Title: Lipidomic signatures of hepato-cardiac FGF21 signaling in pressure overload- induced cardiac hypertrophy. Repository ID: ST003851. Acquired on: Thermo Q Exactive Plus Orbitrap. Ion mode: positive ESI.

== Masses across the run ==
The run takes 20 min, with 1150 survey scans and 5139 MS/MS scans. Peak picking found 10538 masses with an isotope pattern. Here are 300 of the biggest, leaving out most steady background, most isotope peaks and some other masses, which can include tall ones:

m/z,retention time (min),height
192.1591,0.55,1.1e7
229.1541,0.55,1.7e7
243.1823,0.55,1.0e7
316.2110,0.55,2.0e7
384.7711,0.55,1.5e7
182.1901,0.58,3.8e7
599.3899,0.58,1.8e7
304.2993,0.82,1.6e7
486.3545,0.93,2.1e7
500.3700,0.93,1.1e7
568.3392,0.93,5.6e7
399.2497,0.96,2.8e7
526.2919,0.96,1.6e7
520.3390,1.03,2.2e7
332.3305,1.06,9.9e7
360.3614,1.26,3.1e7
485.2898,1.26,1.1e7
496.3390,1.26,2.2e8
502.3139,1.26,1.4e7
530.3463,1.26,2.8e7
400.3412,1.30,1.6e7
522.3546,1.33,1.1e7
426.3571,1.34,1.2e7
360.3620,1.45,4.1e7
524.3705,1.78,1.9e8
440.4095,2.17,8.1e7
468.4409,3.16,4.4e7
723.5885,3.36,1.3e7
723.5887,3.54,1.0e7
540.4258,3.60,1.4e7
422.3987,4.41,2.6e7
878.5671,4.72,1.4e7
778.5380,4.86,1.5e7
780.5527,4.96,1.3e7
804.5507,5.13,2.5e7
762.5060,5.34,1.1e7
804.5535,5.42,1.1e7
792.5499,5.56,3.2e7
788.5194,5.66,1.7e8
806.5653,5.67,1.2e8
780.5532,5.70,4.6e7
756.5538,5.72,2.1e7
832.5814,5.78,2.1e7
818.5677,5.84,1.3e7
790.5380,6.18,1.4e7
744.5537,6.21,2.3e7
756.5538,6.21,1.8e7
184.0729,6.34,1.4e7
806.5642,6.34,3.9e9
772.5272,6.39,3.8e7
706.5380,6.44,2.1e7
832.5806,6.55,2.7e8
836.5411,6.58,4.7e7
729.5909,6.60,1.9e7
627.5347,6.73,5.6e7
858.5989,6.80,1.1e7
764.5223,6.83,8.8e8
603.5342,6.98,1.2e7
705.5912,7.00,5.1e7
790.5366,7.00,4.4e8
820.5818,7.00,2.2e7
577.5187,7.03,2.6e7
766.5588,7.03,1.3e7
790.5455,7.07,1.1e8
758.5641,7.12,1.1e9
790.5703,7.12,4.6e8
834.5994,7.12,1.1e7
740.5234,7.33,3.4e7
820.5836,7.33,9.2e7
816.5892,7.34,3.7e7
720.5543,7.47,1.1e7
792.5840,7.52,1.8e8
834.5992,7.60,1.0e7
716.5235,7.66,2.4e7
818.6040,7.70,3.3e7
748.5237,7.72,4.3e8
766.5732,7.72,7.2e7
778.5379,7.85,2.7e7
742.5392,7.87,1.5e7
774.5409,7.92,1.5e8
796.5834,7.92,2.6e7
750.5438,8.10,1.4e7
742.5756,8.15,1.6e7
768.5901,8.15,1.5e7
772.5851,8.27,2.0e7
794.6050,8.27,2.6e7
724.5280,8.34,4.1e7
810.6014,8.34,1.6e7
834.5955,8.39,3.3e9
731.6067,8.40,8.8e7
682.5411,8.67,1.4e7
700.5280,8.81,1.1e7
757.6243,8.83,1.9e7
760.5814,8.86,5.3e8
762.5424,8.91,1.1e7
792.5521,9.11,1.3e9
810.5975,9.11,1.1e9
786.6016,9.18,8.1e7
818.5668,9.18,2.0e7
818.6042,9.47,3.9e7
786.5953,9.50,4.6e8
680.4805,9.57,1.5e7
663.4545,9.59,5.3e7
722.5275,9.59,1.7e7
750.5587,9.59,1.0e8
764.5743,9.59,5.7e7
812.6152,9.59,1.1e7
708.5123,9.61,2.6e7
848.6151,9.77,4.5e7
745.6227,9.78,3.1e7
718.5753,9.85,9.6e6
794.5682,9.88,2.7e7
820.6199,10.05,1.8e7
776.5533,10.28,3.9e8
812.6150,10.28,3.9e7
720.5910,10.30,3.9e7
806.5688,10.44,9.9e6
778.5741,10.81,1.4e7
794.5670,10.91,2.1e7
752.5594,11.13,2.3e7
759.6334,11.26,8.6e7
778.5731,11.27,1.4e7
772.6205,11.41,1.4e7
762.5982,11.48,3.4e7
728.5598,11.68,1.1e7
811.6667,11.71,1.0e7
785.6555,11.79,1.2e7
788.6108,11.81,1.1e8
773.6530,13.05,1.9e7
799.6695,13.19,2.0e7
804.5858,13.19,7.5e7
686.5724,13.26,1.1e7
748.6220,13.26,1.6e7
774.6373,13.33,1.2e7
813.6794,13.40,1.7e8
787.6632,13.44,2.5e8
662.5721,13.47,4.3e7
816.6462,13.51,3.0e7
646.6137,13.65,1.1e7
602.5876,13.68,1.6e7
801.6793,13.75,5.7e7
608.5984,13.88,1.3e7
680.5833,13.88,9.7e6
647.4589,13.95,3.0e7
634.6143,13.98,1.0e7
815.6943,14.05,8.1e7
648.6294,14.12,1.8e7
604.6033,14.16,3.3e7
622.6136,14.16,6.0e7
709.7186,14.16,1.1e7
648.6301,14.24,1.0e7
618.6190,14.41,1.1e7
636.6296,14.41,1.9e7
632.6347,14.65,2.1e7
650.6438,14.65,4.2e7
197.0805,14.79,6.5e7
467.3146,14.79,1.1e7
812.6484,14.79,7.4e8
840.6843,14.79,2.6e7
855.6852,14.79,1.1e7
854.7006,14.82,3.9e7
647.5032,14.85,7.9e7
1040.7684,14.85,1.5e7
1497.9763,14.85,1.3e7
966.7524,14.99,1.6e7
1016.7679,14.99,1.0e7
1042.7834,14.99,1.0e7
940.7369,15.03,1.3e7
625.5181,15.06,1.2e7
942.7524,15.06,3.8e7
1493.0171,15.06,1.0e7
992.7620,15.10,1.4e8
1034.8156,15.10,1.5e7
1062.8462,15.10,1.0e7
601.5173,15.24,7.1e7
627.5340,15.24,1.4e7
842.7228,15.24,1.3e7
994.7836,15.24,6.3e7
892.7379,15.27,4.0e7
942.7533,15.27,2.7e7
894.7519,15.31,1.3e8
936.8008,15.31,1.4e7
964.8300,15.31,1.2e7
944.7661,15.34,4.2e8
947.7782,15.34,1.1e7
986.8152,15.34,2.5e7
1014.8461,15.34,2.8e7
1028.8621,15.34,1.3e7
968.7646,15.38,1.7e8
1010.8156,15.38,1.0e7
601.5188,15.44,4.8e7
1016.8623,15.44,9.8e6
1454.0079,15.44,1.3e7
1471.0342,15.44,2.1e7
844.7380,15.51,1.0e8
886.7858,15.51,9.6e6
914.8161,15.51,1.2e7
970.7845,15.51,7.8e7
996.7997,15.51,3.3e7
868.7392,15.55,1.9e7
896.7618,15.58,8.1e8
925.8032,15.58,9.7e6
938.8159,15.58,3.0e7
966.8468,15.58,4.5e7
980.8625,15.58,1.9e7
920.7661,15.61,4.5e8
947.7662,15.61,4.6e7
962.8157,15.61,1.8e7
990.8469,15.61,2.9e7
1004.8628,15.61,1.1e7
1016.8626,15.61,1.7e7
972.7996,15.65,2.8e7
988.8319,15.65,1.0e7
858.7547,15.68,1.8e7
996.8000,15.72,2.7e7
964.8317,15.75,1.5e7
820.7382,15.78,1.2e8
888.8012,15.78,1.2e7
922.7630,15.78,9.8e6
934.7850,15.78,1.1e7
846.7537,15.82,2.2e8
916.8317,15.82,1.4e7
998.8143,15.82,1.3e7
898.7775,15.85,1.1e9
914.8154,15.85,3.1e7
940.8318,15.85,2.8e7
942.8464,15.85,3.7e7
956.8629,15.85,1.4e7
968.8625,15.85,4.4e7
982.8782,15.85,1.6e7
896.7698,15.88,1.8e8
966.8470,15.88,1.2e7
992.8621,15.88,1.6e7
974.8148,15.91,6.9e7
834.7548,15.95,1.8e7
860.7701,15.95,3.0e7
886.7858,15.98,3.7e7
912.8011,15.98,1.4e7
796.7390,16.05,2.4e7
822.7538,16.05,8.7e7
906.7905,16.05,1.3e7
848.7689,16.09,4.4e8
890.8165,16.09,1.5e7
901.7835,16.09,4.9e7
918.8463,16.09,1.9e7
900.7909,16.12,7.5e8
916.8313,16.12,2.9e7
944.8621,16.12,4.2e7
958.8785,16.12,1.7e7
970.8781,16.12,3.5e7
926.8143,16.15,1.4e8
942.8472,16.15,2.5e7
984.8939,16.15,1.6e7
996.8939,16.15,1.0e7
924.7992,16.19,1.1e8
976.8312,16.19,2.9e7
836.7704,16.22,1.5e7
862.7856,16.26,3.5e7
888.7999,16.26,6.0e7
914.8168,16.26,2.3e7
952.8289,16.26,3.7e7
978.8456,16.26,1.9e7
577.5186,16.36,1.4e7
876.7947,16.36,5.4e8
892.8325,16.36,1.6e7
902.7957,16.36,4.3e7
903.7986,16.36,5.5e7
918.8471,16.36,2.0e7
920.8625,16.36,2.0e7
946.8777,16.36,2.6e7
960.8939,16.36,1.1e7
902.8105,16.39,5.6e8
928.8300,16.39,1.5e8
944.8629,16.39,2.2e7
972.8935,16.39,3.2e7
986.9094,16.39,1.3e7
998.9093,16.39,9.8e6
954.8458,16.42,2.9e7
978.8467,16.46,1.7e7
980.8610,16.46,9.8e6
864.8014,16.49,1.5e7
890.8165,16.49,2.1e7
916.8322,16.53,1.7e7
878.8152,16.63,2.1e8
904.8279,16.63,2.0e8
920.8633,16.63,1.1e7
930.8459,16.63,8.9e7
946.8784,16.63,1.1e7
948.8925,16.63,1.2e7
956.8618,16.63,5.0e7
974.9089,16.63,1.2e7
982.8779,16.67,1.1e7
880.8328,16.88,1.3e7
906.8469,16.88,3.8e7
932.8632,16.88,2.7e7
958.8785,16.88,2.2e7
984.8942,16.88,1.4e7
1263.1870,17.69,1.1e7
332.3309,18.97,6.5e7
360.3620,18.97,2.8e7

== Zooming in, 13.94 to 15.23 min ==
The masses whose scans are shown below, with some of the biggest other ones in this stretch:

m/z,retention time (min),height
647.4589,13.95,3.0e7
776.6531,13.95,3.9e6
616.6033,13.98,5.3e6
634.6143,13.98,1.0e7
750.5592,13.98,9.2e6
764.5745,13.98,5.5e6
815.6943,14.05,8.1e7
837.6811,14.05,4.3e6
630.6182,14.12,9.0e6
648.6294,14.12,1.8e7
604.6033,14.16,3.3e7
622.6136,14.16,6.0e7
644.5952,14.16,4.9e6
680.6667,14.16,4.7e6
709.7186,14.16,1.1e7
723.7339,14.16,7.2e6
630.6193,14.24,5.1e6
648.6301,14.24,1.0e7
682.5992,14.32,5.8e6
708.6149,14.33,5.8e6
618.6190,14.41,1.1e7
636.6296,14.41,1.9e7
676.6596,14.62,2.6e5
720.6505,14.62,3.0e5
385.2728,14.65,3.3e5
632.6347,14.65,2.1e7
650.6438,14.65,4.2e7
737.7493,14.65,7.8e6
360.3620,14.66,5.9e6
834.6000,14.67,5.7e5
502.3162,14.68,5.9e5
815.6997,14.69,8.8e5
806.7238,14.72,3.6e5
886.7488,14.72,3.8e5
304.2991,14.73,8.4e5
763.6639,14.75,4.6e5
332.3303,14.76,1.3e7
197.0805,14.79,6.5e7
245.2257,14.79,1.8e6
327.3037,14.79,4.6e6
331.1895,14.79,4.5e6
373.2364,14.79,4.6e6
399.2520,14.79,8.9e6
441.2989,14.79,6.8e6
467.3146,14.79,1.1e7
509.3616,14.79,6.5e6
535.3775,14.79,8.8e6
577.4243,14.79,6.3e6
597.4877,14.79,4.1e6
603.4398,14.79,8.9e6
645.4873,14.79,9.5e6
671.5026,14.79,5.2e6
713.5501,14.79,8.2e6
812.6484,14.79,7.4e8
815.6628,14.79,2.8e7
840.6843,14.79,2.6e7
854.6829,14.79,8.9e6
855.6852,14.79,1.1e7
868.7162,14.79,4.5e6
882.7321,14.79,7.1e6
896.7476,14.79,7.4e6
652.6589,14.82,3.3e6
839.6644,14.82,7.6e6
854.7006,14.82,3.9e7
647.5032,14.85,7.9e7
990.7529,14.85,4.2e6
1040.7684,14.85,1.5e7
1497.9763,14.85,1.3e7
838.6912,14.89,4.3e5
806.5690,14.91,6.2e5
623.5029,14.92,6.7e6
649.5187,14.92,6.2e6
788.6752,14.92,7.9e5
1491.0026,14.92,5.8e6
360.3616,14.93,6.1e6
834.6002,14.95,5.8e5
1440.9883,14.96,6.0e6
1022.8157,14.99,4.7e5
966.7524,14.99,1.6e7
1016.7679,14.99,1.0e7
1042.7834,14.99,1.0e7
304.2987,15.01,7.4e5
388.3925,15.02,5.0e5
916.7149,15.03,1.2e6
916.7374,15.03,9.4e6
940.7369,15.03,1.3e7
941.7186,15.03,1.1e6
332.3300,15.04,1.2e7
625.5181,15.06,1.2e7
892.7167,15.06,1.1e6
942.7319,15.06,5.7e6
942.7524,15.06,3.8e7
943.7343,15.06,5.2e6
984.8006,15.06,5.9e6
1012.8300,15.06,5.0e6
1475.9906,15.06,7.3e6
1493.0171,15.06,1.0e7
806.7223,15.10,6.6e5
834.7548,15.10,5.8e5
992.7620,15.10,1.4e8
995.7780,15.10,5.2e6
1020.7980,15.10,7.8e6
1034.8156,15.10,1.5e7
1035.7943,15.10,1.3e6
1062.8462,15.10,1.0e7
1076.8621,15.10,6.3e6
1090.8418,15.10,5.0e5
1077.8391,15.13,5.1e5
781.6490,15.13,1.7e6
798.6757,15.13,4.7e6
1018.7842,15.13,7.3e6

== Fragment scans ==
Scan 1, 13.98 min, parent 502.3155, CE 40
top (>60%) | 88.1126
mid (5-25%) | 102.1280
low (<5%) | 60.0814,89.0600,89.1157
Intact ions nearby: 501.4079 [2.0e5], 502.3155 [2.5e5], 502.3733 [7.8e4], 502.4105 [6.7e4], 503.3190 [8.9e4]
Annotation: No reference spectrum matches. Ranked ion formulas (unconfirmed): C29H44NO6+, score 0.59. Fragments with one fitting formula: 102.1280 C6H16N+, 88.1126 C5H14N+.

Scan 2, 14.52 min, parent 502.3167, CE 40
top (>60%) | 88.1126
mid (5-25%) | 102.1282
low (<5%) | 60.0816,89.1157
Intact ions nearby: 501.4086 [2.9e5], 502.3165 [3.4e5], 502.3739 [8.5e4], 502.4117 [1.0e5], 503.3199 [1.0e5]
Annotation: Tentative composition C29H44NO6+. The call may need more than this one scan. Confidence 0.57.

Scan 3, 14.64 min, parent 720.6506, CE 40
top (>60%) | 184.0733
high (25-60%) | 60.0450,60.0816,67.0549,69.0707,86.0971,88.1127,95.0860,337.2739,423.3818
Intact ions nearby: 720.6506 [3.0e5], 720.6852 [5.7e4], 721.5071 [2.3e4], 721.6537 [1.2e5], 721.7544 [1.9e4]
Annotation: Formula only (level 4): ion C45H86NO5+; adduct uncertain.
Annotated peaks:
337.2739: C21H37O3+
95.0860: C7H11+
69.0707: C5H9+
67.0549: C5H7+

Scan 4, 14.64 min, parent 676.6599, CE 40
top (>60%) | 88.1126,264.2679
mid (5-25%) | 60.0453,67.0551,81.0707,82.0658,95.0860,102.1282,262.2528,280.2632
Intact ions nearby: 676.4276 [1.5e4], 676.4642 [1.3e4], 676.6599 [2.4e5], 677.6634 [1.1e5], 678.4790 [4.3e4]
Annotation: Composition C44H86NO3+; not identified further. Confidence 0.99.
Annotated peaks:
280.2632: C18H34NO+
264.2679: C18H34N+
262.2528: C18H32N+
102.1282: C6H16N+
95.0860: C7H11+
88.1126: C5H14N+
82.0658: C5H8N+
81.0707: C6H9+
67.0551: C5H7+
60.0453: C2H6NO+

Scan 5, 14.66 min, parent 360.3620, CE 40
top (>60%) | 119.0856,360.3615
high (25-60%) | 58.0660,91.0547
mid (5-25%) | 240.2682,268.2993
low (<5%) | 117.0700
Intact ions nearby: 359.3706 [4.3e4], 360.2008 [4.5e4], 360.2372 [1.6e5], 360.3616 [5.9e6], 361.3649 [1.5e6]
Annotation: C25H46N+; most likely C25H46N as [M]+. No structure assigned. Confidence 0.97.
Structure candidates for C25H46N [M]+, most likely first:
(4-ethylphenyl)methyl-dimethyl-tetradecylazanium, CCCCCCCCCCCCCC[N+](C)(C)Cc1ccc(CC)cc1: 0.49
Cetalkonium, CCCCCCCCCCCCCCCC[N+](C)(C)Cc1ccccc1: 0.13
other: 0.38
Annotated peaks:
360.3615: C25H46N+ (precursor)
268.2993: C18H38N+
240.2682: C16H34N+
119.0856: C9H11+
117.0700: C9H9+
91.0547: C7H7+
58.0660: C3H8N+

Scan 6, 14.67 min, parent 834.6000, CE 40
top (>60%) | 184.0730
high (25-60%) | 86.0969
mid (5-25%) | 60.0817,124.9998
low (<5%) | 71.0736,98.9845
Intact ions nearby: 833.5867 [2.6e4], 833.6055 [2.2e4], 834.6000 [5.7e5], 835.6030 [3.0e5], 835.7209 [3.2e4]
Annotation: [M+H]+ of PC 40:6, C48H84NO8P (rule-based lipid annotation).
Annotated peaks:
184.0730: C5H15NO4P+
124.9998: C2H6O4P+
86.0969: C5H12N+
60.0817: C3H10N+

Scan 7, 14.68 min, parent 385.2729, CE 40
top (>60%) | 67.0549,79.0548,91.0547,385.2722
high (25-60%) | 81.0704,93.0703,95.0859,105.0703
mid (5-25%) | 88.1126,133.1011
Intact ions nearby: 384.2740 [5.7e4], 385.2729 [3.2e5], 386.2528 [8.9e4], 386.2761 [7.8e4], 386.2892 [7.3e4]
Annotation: Composition C25H37O3+; not identified further. Confidence 0.99.
Annotated peaks:
385.2722: C25H37O3+ (precursor)
133.1011: C10H13+
105.0703: C8H9+
95.0859: C7H11+
93.0703: C7H9+
91.0547: C7H7+
81.0704: C6H9+
79.0548: C6H7+
67.0549: C5H7+

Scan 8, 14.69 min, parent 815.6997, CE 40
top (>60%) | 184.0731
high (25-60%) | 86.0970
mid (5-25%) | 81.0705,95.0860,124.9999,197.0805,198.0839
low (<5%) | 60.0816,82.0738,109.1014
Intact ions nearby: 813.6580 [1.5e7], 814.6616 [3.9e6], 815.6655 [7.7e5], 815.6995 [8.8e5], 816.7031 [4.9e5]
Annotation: Fragments are those of a sphingomyelin. Mass fits SM 42:1;O2, C47H95N2O6P, as [M+H]+.
Annotated peaks:
184.0731: C5H15NO4P+
124.9999: C2H6O4P+
95.0860: C7H11+
86.0970: C5H12N+
81.0705: C6H9+
60.0816: C3H10N+

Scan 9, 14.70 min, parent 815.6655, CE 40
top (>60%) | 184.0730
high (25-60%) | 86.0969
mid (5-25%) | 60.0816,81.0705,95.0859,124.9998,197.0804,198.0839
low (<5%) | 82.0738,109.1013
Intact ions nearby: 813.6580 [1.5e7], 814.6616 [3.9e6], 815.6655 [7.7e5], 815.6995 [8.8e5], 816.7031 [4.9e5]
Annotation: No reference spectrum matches. No formula scored well. Fragments with one fitting formula: 95.0859 C7H11+, 86.0969 C5H12N+, 81.0705 C6H9+, 60.0816 C3H10N+. The spectrum may be mixed.

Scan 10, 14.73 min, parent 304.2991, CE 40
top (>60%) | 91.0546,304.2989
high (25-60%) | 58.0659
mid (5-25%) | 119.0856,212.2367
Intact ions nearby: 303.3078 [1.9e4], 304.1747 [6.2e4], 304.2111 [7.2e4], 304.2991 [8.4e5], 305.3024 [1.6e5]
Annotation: Benzododecinium, CCCCCCCCCCCC[N+](C)(C)Cc1ccccc1 or a close isomer (C21H38N, [M]+). Confidence 0.97.
Annotated peaks:
304.2989: C21H38N+ (precursor)
212.2367: C14H30N+
119.0856: C9H11+
91.0546: C7H7+
58.0659: C3H8N+

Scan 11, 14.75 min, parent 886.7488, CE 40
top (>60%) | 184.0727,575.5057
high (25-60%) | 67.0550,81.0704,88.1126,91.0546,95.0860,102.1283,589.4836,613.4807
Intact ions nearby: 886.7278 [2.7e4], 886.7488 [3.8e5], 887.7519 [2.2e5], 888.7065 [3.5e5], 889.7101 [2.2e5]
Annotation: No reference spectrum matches. No formula scored well. Fragments with one fitting formula: 102.1283 C6H16N+, 95.0860 C7H11+, 91.0546 C7H7+, 88.1126 C5H14N+, 81.0704 C6H9+, 67.0550 C5H7+.

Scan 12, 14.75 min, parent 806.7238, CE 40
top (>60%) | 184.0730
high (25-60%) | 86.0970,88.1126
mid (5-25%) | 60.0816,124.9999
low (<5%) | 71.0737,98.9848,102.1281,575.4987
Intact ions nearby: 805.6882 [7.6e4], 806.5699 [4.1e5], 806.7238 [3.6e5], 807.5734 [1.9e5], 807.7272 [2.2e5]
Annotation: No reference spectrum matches. No formula scored well. Fragments with one fitting formula: 88.1126 C5H14N+, 86.0970 C5H12N+, 60.0816 C3H10N+. The spectrum may be mixed.

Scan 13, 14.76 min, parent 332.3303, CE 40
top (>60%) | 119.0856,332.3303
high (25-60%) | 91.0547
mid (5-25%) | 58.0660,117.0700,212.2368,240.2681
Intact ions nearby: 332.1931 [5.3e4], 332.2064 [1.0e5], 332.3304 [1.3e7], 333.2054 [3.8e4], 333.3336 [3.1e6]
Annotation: Tentative composition C23H42N+. Confidence 0.79.
Annotated peaks:
332.3303: C23H42N+ (precursor)
240.2681: C16H34N+
212.2368: C14H30N+
119.0856: C9H11+
117.0700: C9H9+
91.0547: C7H7+
58.0660: C3H8N+

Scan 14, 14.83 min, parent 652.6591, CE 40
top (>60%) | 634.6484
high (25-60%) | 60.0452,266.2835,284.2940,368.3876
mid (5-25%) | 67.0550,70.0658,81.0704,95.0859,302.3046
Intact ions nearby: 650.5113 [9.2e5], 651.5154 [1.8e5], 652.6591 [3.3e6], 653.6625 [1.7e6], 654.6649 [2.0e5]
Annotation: Probably Cer 42:0;O2, C42H85NO3, as [M+H]+. Confidence 0.72.
Annotated peaks:
634.6484: C42H84NO2+
302.3046: C18H40NO2+
284.2940: C18H38NO+
266.2835: C18H36N+
95.0859: C7H11+
81.0704: C6H9+
70.0658: C4H8N+
67.0550: C5H7+
60.0452: C2H6NO+

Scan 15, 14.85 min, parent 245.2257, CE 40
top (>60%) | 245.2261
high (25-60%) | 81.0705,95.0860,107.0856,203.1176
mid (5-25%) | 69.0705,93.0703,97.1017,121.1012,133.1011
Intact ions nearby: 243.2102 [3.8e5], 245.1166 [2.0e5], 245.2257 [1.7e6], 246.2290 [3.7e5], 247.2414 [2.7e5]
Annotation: Tentative composition C18H29+. Confidence 0.70.
Annotated peaks:
245.2261: C18H29+ (precursor)
133.1011: C10H13+
121.1012: C9H13+
107.0856: C8H11+
97.1017: C7H13+
95.0860: C7H11+
93.0703: C7H9+
81.0705: C6H9+
69.0705: C5H9+

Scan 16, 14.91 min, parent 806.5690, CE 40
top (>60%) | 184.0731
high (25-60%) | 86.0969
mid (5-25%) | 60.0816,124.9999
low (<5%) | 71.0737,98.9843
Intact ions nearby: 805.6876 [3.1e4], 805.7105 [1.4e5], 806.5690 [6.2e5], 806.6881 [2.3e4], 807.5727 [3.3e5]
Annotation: [M+H]+ of PC 38:6, C46H80NO8P (rule-based lipid annotation).
Annotated peaks:
184.0731: C5H15NO4P+
124.9999: C2H6O4P+
98.9843: H4O4P+
86.0969: C5H12N+
60.0816: C3H10N+

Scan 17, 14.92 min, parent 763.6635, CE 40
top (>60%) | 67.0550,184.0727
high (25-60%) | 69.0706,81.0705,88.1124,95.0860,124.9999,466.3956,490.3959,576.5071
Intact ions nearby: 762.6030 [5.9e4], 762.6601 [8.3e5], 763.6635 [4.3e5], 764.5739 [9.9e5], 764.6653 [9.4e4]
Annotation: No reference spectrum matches. No formula scored well. Fragments with one fitting formula: 95.0860 C7H11+, 88.1124 C5H14N+, 81.0705 C6H9+, 69.0706 C5H9+, 67.0550 C5H7+.

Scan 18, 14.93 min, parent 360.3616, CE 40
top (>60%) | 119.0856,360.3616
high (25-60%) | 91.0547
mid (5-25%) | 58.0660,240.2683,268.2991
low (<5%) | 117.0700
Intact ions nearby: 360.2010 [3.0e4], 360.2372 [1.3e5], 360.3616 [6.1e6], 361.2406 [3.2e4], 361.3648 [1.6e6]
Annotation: C25H46N+; most likely C25H46N as [M]+. No structure assigned. Confidence 0.97.
Structure candidates for C25H46N [M]+, most likely first:
(4-ethylphenyl)methyl-dimethyl-tetradecylazanium, CCCCCCCCCCCCCC[N+](C)(C)Cc1ccc(CC)cc1: 0.49
Cetalkonium, CCCCCCCCCCCCCCCC[N+](C)(C)Cc1ccccc1: 0.13
other: 0.38
Annotated peaks:
360.3616: C25H46N+ (precursor)
240.2683: C16H34N+
119.0856: C9H11+
117.0700: C9H9+
91.0547: C7H7+
58.0660: C3H8N+

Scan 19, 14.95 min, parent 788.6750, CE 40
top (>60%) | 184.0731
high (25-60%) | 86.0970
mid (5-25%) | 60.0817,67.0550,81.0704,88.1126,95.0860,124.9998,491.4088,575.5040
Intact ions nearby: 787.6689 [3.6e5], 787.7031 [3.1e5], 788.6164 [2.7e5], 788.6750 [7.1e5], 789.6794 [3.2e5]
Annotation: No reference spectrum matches. No formula scored well. Fragments with one fitting formula: 95.0860 C7H11+, 88.1126 C5H14N+, 86.0970 C5H12N+, 81.0704 C6H9+, 67.0550 C5H7+, 60.0817 C3H10N+.

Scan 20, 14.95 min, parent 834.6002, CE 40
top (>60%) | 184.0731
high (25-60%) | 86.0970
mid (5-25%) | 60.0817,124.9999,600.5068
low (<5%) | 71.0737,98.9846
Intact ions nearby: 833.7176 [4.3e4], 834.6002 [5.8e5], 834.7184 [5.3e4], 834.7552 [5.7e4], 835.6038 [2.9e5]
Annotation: Lipid: PC 40:6 (C48H84NO8P, [M+H]+).
Annotated peaks:
184.0731: C5H15NO4P+
124.9999: C2H6O4P+
86.0970: C5H12N+
60.0817: C3H10N+

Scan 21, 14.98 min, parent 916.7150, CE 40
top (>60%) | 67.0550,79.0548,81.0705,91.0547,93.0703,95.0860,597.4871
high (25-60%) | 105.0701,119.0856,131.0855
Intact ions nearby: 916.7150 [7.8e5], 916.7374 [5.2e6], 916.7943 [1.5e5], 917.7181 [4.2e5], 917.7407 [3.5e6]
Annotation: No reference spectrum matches. No formula scored well. Fragments with one fitting formula: 131.0855 C10H11+, 119.0856 C9H11+, 105.0701 C8H9+, 95.0860 C7H11+, 93.0703 C7H9+, 91.0547 C7H7+, 81.0705 C6H9+, 79.0548 C6H7+, 67.0550 C5H7+. The spectrum may be mixed.

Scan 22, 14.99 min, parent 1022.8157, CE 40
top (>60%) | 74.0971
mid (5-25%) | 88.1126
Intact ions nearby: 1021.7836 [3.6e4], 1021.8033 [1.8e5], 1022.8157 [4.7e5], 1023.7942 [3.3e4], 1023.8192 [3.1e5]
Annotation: Tentative composition C67H108NO6+. Confidence 0.60.

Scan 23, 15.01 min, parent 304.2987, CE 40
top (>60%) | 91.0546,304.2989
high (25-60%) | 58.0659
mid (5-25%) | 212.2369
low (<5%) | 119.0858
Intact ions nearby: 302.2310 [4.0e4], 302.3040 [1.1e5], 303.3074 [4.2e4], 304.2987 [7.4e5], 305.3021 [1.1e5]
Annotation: Benzododecinium, CCCCCCCCCCCC[N+](C)(C)Cc1ccccc1 or a close isomer (C21H38N, [M]+). Confidence 0.97. Likely class: Benzene and substituted derivatives.
Annotated peaks:
304.2989: C21H38N+ (precursor)
212.2369: C14H30N+
119.0858: C9H11+
91.0546: C7H7+
58.0659: C3H8N+

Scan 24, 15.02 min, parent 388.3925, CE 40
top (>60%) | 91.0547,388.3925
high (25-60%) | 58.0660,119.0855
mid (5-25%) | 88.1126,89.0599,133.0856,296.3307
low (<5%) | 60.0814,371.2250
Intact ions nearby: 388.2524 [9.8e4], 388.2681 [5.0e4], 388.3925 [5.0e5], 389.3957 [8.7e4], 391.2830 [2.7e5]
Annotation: Composition C27H50N+; not identified further. Confidence 1.00.
Annotated peaks:
388.3925: C27H50N+ (precursor)
296.3307: C20H42N+
119.0855: C9H11+
91.0547: C7H7+
88.1126: C5H14N+
58.0660: C3H8N+

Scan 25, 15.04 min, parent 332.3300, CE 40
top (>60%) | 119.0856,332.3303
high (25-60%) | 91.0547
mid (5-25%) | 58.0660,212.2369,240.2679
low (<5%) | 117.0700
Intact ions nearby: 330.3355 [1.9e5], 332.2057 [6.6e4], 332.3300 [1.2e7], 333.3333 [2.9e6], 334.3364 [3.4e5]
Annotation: Tentative composition C23H42N+. Confidence 0.79.
Structure candidates for C23H42N [M]+, most likely first:
dodecyl-[(4-ethylphenyl)methyl]-dimethylazanium, CCCCCCCCCCCC[N+](C)(C)Cc1ccc(CC)cc1: 0.27
Benzyl-dimethyl-tetradecylammonium, CCCCCCCCCCCCCC[N+](C)(C)Cc1ccccc1: 0.08
dodecyl-dimethyl-(1-phenylpropan-2-yl)azanium, CCCCCCCCCCCC[N+](C)(C)C(C)Cc1ccccc1: 0.06
other: 0.59
Annotated peaks:
332.3303: C23H42N+ (precursor)
240.2679: C16H34N+
212.2369: C14H30N+
119.0856: C9H11+
117.0700: C9H9+
91.0547: C7H7+
58.0660: C3H8N+

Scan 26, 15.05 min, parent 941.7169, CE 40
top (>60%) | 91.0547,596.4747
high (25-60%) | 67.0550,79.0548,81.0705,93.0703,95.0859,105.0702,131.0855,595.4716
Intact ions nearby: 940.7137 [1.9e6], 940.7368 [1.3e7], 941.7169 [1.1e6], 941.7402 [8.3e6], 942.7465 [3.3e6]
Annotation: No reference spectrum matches. No formula scored well. Fragments with one fitting formula: 131.0855 C10H11+, 105.0702 C8H9+, 95.0859 C7H11+, 93.0703 C7H9+, 91.0547 C7H7+, 81.0705 C6H9+, 79.0548 C6H7+, 67.0550 C5H7+. The spectrum may be mixed.

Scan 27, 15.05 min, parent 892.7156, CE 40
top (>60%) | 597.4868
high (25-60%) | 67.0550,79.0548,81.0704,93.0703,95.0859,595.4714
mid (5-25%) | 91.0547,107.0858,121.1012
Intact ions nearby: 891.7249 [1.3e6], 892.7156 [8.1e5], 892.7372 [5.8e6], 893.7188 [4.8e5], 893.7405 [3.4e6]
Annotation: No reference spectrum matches. No formula scored well. Fragments with one fitting formula: 121.1012 C9H13+, 107.0858 C8H11+, 95.0859 C7H11+, 93.0703 C7H9+, 91.0547 C7H7+, 81.0704 C6H9+, 79.0548 C6H7+, 67.0550 C5H7+. The spectrum may be mixed.

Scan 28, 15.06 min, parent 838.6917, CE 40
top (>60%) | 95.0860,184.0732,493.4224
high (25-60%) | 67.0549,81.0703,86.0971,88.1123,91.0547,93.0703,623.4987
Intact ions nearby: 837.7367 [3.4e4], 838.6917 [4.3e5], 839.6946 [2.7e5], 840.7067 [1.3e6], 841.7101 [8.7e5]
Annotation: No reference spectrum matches. No formula scored well. Fragments with one fitting formula: 95.0860 C7H11+, 93.0703 C7H9+, 91.0547 C7H7+, 88.1123 C5H14N+, 86.0971 C5H12N+, 81.0703 C6H9+, 67.0549 C5H7+.

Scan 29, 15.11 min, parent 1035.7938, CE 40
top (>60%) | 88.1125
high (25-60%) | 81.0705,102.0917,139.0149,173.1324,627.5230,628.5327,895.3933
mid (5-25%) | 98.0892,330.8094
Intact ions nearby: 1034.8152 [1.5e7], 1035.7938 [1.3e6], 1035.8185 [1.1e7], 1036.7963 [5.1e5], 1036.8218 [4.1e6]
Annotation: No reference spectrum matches. No formula scored well. Fragments with one fitting formula: 173.1324 C13H17+, 88.1125 C5H14N+, 81.0705 C6H9+. The spectrum may be mixed.

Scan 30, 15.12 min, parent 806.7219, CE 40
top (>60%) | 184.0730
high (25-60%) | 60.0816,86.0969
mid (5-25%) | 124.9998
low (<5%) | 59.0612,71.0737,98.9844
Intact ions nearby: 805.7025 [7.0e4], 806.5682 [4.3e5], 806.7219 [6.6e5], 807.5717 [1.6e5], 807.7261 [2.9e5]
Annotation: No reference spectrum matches. No formula scored well. Fragments with one fitting formula: 86.0969 C5H12N+, 60.0816 C3H10N+.

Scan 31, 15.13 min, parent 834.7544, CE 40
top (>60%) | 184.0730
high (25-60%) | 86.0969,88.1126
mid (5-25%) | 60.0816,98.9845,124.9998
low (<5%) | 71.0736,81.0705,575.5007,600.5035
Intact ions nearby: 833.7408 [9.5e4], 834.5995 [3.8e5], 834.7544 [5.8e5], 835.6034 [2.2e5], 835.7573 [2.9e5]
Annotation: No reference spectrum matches. No formula scored well. Fragments with one fitting formula: 88.1126 C5H14N+, 86.0969 C5H12N+, 60.0816 C3H10N+.

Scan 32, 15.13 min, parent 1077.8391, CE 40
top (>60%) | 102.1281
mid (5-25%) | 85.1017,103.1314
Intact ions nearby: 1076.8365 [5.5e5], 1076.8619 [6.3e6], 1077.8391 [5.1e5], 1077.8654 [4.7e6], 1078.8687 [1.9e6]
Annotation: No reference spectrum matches. No formula scored well. Fragments with one fitting formula: 102.1281 C6H16N+, 85.1017 C6H13+. The spectrum may be mixed.

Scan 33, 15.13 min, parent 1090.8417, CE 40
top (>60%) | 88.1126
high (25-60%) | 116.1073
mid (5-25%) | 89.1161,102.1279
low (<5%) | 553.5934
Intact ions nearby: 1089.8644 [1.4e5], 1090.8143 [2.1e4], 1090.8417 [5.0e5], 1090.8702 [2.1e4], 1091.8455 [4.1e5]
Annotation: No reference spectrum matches. No formula scored well. Fragments with one fitting formula: 102.1279 C6H16N+, 88.1126 C5H14N+.

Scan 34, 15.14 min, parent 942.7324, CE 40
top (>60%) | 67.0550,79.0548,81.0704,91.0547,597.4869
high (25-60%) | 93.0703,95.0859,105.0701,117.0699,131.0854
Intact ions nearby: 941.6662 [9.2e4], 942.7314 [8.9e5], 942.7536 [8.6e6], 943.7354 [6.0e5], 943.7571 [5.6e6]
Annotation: Tentative composition C61H98NO6+. The spectrum may be mixed.

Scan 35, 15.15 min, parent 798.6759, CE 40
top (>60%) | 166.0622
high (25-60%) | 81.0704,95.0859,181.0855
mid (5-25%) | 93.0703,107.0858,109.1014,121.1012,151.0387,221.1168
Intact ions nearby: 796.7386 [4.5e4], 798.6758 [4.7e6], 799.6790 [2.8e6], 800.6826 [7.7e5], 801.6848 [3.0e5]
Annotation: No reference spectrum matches. No formula scored well. Fragments with one fitting formula: 121.1012 C9H13+, 109.1014 C8H13+, 107.0858 C8H11+, 95.0859 C7H11+, 93.0703 C7H9+, 81.0704 C6H9+.

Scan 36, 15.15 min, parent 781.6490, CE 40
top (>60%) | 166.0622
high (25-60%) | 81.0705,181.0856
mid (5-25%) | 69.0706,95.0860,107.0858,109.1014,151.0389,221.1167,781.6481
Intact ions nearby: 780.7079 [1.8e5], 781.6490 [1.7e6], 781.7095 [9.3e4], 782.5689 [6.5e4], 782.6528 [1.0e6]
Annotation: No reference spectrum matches. No formula scored well. Fragments with one fitting formula: 109.1014 C8H13+, 107.0858 C8H11+, 95.0860 C7H11+, 81.0705 C6H9+, 69.0706 C5H9+.

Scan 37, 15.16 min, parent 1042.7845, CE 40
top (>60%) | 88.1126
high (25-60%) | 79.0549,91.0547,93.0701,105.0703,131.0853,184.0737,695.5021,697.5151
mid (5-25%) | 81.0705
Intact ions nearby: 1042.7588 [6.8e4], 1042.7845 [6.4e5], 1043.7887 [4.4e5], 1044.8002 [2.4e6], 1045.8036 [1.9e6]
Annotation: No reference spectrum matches. No formula scored well. Fragments with one fitting formula: 131.0853 C10H11+, 105.0703 C8H9+, 93.0701 C7H9+, 91.0547 C7H7+, 88.1126 C5H14N+, 81.0705 C6H9+, 79.0549 C6H7+.

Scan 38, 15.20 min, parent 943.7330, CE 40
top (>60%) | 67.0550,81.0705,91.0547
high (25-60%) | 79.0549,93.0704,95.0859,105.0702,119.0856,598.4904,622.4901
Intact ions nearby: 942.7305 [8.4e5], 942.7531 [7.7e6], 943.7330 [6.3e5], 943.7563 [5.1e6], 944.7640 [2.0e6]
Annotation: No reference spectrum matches. No formula scored well. Fragments with one fitting formula: 119.0856 C9H11+, 105.0702 C8H9+, 95.0859 C7H11+, 93.0704 C7H9+, 91.0547 C7H7+, 81.0705 C6H9+, 79.0549 C6H7+, 67.0550 C5H7+. The spectrum may be mixed.

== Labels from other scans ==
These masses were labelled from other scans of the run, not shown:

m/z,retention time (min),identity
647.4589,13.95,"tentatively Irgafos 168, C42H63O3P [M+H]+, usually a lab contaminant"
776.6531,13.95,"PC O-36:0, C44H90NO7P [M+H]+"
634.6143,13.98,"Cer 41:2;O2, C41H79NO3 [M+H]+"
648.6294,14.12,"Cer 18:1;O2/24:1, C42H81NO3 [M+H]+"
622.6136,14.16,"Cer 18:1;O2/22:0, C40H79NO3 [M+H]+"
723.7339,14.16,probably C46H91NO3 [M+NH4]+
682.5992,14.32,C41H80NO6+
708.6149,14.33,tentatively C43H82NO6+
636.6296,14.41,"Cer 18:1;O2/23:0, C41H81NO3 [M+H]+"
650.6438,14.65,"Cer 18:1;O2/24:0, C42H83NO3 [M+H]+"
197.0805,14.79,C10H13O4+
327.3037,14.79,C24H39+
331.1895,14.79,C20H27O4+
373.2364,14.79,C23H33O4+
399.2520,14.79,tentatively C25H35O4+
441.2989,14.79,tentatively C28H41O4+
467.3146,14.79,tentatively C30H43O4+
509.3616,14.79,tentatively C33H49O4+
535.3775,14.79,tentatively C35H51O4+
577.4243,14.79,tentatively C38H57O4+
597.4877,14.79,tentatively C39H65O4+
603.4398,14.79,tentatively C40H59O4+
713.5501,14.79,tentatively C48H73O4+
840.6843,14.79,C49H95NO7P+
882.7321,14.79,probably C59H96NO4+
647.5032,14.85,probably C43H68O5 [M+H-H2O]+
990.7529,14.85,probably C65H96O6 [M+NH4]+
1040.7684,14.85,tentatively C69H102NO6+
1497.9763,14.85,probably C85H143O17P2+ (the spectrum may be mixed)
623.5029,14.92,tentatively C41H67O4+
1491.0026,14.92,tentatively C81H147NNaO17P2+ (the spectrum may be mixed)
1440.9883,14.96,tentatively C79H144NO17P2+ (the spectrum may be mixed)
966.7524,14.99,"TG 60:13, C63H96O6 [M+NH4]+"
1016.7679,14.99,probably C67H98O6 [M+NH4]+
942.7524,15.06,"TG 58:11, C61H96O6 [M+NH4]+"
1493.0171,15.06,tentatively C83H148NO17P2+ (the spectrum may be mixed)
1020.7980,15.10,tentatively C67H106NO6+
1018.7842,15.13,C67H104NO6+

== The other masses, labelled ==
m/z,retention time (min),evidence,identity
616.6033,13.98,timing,probably [M+H-H2O]+ of the molecule that gives 634.6143 (Cer 41:2;O2)
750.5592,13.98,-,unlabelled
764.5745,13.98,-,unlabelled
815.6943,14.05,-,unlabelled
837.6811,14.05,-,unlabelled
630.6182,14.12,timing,probably [M+H-H2O]+ of the molecule that gives 648.6294 (Cer 18:1;O2/24:1)
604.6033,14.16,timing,probably [M+H-H2O]+ of the molecule that gives 622.6136 (Cer 18:1;O2/22:0)
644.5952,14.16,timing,probably [M+Na]+ of the molecule that gives 622.6136 (Cer 18:1;O2/22:0)
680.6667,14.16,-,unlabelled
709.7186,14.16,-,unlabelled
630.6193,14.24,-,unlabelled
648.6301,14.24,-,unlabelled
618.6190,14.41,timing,probably [M+H-H2O]+ of the molecule that gives 636.6296 (Cer 18:1;O2/23:0)
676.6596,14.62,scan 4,C44H86NO3+
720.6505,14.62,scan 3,C45H86NO5+
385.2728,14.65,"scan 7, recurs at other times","C25H37O3+ (perhaps background, or a peak's tail)"
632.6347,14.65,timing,probably [M+H-H2O]+ of the molecule that gives 650.6438 (Cer 18:1;O2/24:0)
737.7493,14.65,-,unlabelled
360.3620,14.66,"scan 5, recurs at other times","probably C25H46N [M]+ (perhaps background, or a peak's tail)"
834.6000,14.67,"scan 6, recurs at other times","PC 40:6, C48H84NO8P [M+H]+ (perhaps background, or a peak's tail)"
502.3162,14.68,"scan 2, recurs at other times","tentatively C29H44NO6+ (perhaps background, or a peak's tail)"
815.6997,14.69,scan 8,"SM 42:1;O2, C47H95N2O6P [M+H]+"
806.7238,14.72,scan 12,unlabelled
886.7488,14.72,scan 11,unlabelled
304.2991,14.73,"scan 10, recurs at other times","Benzododecinium or an isomer, C21H38N [M]+, usually a lab contaminant (perhaps background, or a peak's tail)"
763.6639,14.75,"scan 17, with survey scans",probably an isotope peak of 762.6608
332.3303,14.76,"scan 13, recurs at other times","tentatively C23H42N+ (perhaps background, or a peak's tail)"
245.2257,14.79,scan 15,tentatively C18H29+
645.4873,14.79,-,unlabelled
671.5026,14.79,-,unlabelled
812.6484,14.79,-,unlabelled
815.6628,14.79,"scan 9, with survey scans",probably an isotope peak of 812.6484
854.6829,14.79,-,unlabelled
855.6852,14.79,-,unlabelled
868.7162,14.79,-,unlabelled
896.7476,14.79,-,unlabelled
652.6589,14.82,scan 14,"likely Cer 42:0;O2, C42H85NO3 [M+H]+"
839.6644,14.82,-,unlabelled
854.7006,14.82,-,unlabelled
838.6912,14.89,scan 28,unlabelled
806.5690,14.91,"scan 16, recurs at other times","PC 38:6, C46H80NO8P [M+H]+ (perhaps background, or a peak's tail)"
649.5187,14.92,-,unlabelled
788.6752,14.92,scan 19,unlabelled
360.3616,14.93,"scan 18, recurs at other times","probably C25H46N [M]+ (perhaps background, or a peak's tail)"
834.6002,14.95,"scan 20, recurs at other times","PC 40:6, C48H84NO8P [M+H]+ (perhaps background, or a peak's tail)"
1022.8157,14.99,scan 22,tentatively C67H108NO6+
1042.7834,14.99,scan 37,unlabelled
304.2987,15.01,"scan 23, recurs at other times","Benzododecinium or an isomer, C21H38N [M]+, usually a lab contaminant (perhaps background, or a peak's tail)"
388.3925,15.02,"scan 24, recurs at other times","C27H50N+ (perhaps background, or a peak's tail)"
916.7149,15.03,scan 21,unlabelled
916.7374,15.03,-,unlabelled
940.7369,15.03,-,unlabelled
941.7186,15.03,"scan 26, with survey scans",probably an isotope peak of 940.7138
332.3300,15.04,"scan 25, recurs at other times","tentatively C23H42N+ (perhaps background, or a peak's tail)"
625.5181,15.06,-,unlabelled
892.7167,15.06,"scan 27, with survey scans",probably an isotope peak of 890.7218
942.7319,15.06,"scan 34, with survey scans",probably an isotope peak of 940.7369
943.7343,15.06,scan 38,unlabelled
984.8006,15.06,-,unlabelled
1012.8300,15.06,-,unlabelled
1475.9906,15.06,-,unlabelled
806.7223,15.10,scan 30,unlabelled
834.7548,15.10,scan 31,unlabelled
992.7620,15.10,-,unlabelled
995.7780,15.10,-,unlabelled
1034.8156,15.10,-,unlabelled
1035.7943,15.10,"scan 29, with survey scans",probably an isotope peak of 1033.7944
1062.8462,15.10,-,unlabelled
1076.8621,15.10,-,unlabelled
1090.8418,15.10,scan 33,unlabelled
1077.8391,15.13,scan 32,unlabelled
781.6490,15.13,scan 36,unlabelled
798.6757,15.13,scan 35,unlabelled

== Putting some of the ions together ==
- At 13.98 min, 2 masses probably come from one molecule, Cer 41:2;O2 (C41H79NO3): 634.6143 [M+H]+ and 616.6033 [M+H-H2O]+.
- At 14.12 min, 2 masses probably come from one molecule, Cer 18:1;O2/24:1 (C42H81NO3): 648.6294 [M+H]+ and 630.6182 [M+H-H2O]+.
- At 14.16 min, 3 masses probably come from one molecule, Cer 18:1;O2/22:0 (C40H79NO3): 622.6136 [M+H]+, 644.5952 [M+Na]+ and 604.6033 [M+H-H2O]+.
- At 14.41 min, 2 masses probably come from one molecule, Cer 18:1;O2/23:0 (C41H81NO3): 636.6296 [M+H]+ and 618.6190 [M+H-H2O]+.
- At 14.65 min, 2 masses probably come from one molecule, Cer 18:1;O2/24:0 (C42H83NO3): 650.6438 [M+H]+ and 632.6347 [M+H-H2O]+.